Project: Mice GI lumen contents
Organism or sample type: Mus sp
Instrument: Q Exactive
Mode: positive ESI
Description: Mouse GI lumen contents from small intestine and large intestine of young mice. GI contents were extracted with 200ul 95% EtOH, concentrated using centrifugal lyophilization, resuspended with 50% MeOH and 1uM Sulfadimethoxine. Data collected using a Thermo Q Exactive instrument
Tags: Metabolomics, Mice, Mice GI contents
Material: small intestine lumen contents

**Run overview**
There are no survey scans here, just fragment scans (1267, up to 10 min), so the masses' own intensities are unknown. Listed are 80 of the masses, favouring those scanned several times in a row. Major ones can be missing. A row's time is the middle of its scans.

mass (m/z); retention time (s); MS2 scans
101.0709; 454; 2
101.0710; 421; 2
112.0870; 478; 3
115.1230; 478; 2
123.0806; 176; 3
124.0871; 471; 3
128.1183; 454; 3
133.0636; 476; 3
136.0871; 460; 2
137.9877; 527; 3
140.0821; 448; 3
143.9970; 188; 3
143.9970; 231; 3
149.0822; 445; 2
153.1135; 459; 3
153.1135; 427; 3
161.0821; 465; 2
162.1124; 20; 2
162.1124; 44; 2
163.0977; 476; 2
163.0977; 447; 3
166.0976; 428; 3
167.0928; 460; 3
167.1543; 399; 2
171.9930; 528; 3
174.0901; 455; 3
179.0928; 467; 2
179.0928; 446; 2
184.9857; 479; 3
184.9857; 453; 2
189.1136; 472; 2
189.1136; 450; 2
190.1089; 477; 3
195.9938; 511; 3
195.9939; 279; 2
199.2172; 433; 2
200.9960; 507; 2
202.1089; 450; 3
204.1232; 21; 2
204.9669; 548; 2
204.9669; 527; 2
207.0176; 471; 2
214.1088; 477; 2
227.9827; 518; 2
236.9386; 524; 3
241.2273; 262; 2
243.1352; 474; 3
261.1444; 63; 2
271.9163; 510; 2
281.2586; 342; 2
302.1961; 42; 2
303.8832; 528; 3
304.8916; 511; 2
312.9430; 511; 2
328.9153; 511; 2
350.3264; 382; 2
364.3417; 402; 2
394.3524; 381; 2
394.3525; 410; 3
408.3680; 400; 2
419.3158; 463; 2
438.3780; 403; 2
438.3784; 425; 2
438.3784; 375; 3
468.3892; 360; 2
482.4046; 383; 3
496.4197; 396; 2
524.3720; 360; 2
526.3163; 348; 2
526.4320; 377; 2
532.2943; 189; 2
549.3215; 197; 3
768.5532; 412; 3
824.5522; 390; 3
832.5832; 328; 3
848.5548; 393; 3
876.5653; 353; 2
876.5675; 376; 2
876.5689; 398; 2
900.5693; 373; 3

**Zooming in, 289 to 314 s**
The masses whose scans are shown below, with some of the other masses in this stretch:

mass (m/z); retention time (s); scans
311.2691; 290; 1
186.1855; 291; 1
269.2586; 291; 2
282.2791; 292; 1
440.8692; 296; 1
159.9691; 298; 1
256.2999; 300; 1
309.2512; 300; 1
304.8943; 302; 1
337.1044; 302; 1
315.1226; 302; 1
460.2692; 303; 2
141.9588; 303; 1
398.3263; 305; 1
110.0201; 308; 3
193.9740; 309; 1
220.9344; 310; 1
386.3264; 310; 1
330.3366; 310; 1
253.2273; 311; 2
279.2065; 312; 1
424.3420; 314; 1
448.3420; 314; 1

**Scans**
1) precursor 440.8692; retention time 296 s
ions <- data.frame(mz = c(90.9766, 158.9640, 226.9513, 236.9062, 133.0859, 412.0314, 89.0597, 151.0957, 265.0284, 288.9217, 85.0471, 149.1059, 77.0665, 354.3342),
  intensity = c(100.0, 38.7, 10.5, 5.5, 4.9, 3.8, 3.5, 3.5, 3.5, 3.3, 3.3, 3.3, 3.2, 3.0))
Reads as inorganic or metal-containing ion. Confidence 0.80.

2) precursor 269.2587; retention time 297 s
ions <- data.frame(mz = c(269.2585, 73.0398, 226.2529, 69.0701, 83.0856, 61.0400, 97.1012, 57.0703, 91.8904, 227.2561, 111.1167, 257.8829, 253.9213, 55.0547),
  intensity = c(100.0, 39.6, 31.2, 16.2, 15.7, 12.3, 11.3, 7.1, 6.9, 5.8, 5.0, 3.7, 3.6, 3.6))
Ion C16H33N2O+, likely [M+H]+ of C16H32N2O; structure open. Confidence 0.79.
Peak assignments:
  55.0547 C4H7+
  57.0703 C4H9+
  69.0701 C5H9+
  73.0398 C2H5N2O+ (C14H28 lost)
  83.0856 C6H11+ (C10H22N2O lost)
  97.1012 C7H13+ (C9H20N2O lost)
  111.1167 C8H15+ (C8H18N2O lost)
  226.2529 C15H32N+ (HNCO lost)
  269.2585 precursor

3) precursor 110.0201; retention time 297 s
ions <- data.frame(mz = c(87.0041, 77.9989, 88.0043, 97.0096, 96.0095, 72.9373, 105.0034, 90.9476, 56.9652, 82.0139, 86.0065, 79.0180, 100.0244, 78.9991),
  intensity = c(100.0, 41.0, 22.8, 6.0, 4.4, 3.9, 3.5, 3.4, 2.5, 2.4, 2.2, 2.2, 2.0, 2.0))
Reads as inorganic or metal-containing ion. Confidence 0.91.

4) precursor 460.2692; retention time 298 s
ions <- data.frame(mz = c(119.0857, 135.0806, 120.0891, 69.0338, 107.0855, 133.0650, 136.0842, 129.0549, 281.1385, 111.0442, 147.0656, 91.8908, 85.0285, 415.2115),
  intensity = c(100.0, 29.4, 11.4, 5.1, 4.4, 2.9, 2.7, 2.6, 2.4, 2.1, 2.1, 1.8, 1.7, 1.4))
Low-mass fragments fit 135.0806 C9H11O+, 119.0857 C9H11+, 69.0338 C4H5O+. No formula scored well. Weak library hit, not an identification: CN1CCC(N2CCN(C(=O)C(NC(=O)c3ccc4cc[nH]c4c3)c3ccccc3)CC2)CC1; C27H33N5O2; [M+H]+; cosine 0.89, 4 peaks.

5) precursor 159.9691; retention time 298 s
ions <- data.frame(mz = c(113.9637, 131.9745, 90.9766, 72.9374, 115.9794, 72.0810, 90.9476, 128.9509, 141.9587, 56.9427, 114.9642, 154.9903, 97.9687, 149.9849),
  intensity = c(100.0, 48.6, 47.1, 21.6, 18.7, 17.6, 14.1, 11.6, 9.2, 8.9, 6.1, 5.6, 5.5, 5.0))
Reads as inorganic or metal-containing ion. Confidence 0.80.

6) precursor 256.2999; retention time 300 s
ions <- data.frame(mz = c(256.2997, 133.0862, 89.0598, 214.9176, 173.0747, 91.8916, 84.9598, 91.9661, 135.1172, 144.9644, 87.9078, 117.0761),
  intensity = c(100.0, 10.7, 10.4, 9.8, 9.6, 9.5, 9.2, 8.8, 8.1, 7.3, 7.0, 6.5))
Tentative composition C17H38N+.

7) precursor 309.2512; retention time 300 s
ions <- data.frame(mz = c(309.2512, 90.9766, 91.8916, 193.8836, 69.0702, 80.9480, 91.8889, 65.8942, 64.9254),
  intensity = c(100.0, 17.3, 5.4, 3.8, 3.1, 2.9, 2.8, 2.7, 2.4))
Tentative composition C16H34N2NaO2+. This ion alone may not settle the call.

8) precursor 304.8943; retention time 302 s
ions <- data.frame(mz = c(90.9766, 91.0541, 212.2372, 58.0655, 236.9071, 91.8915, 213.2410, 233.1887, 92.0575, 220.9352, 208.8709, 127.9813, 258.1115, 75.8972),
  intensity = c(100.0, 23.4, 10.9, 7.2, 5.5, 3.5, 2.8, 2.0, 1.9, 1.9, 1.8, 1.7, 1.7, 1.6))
Low-mass fragments fit 91.0541 C7H7+, 58.0655 C3H8N+. Commonly read as 91.0541 (benzyl or tropylium), though other structures fit. No formula scored well. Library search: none.

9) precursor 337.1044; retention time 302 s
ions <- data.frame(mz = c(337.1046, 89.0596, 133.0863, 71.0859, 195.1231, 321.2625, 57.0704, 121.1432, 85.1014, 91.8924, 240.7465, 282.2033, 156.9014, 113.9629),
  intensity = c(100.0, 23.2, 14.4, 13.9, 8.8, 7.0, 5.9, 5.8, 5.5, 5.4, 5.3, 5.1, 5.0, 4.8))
Ion formula C18H18NaO5+; adduct and structure open. This ion alone may not settle the call.

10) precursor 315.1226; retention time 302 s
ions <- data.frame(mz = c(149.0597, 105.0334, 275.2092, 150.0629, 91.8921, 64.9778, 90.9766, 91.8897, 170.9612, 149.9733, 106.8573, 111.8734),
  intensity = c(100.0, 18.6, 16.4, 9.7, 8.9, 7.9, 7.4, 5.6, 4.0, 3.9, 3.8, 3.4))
Ion C18H19O5+, likely [M+H]+ of C18H18O5; structure open. This scan alone may not settle the call. Confidence 0.83.
Peak assignments:
  105.0334 C7H5O+
  149.0597 C9H9O2+ (C9H10O3 lost)
Possible structures for C18H18O5 [M+H]+ (probability):
  26% Diethylene glycol dibenzoate, O=C(OCCOCCOC(=O)c1ccccc1)c1ccccc1
  74% none of these

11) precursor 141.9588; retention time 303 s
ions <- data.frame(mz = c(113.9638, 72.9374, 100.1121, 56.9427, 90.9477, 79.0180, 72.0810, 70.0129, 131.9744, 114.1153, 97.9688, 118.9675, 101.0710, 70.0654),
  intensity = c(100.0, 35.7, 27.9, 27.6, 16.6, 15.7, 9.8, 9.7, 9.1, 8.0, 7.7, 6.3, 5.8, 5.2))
Reads as inorganic or metal-containing ion. Confidence 0.80.

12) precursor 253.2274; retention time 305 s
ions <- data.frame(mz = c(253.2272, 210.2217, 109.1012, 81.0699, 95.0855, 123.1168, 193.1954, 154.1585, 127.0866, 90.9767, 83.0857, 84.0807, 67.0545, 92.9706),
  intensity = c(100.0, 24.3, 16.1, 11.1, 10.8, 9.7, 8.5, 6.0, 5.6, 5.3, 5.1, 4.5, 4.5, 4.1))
Tentative composition C15H29N2O+. Confidence 0.72.
Peak assignments:
  67.0545 C5H7+ (C10H22N2O lost)
  81.0699 C6H9+ (C9H20N2O lost)
  83.0857 C6H11+ (C9H18N2O lost)
  84.0807 C5H10N+ (C10H19NO lost)
  95.0855 C7H11+ (C8H18N2O lost)
  109.1012 C8H13+ (C7H16N2O lost)
  123.1168 C9H15+ (C6H14N2O lost)
  127.0866 C6H11N2O+ (C9H18 lost)
  154.1585 C10H20N+ (C5H9NO lost)
  193.1954 C14H25+ (CH4N2O lost)
  210.2217 C14H28N+ (HNCO lost)
  253.2272 precursor

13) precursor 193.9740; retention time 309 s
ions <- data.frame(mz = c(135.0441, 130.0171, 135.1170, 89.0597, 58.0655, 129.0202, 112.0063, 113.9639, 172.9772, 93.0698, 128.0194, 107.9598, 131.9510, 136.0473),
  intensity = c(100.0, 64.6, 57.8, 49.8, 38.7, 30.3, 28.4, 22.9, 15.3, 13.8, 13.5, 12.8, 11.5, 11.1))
No formula scored well. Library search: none.

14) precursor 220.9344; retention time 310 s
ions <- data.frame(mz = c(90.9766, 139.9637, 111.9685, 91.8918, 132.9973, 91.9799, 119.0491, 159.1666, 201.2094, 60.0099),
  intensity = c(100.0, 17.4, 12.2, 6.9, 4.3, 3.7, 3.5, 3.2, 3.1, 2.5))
Reads as inorganic or metal-containing ion. Confidence 0.80.

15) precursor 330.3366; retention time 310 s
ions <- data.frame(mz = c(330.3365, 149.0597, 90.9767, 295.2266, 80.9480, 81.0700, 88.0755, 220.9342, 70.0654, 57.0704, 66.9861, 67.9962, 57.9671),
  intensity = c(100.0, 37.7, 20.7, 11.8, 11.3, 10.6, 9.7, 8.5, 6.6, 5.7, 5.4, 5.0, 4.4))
Ion formula C20H44NO2+; adduct and structure open.

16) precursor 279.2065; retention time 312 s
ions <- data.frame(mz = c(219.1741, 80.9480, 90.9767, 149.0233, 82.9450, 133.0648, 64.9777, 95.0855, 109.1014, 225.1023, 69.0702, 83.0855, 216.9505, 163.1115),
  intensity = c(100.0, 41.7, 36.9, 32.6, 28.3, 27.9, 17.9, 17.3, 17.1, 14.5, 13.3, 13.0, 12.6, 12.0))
Ion C16H27N2O2+, likely [M+H]+ of C16H26N2O2; structure open. Confidence 0.92. Likely class: Benzene and substituted derivatives. This scan alone may not settle the call.
Peak assignments:
  69.0702 C5H9+
  83.0855 C6H11+ (C10H16N2O2 lost)
  95.0855 C7H11+ (C9H16N2O2 lost)
  109.1014 C8H13+ (C8H14N2O2 lost)
  133.0648 C9H9O+ (C7H18N2O lost)
  163.1115 C11H15O+ (C5H12N2O lost)
  219.1741 C15H23O+ (CH4N2O lost)
Possible structures for C16H26N2O2 [M+H]+ (probability):
  27% (3,5-ditert-butyl-4-hydroxyphenyl)methylurea, CC(C)(C)c1cc(CNC(N)=O)cc(C(C)(C)C)c1O
  9% CN(Cc1cc(C(C)(C)C)c(O)c(C(C)(C)C)c1)N=O (in silico)
  64% none of these

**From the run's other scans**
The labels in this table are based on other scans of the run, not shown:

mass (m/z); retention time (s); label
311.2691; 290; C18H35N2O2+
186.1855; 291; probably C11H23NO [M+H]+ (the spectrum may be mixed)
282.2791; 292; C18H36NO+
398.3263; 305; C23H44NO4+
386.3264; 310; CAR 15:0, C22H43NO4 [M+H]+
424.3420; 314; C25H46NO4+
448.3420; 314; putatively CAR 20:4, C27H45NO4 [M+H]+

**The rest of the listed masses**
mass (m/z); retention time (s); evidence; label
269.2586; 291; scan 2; probably C16H32N2O [M+H]+
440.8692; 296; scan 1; probably an inorganic or metal-containing ion
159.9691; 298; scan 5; probably an inorganic or metal-containing ion
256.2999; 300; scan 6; tentatively C17H38N+
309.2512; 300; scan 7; tentatively C16H34N2NaO2+
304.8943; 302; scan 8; unassigned
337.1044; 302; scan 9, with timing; probably [M+Na]+ of the molecule that gives 315.1226 (C18H18O5)
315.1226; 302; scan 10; probably C18H18O5 [M+H]+
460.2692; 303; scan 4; unassigned
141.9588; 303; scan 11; probably an inorganic or metal-containing ion
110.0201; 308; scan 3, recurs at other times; probably an inorganic or metal-containing ion (perhaps background, or a peak's tail)
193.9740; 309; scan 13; unassigned
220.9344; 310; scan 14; probably an inorganic or metal-containing ion
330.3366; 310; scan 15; probably C20H44NO2+
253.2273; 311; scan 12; tentatively C15H29N2O+
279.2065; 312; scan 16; probably C16H26N2O2 [M+H]+

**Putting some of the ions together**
- At 302 s, 2 masses probably come from one molecule, C18H18O5: 315.1226 [M+H]+ and 337.1044 [M+Na]+.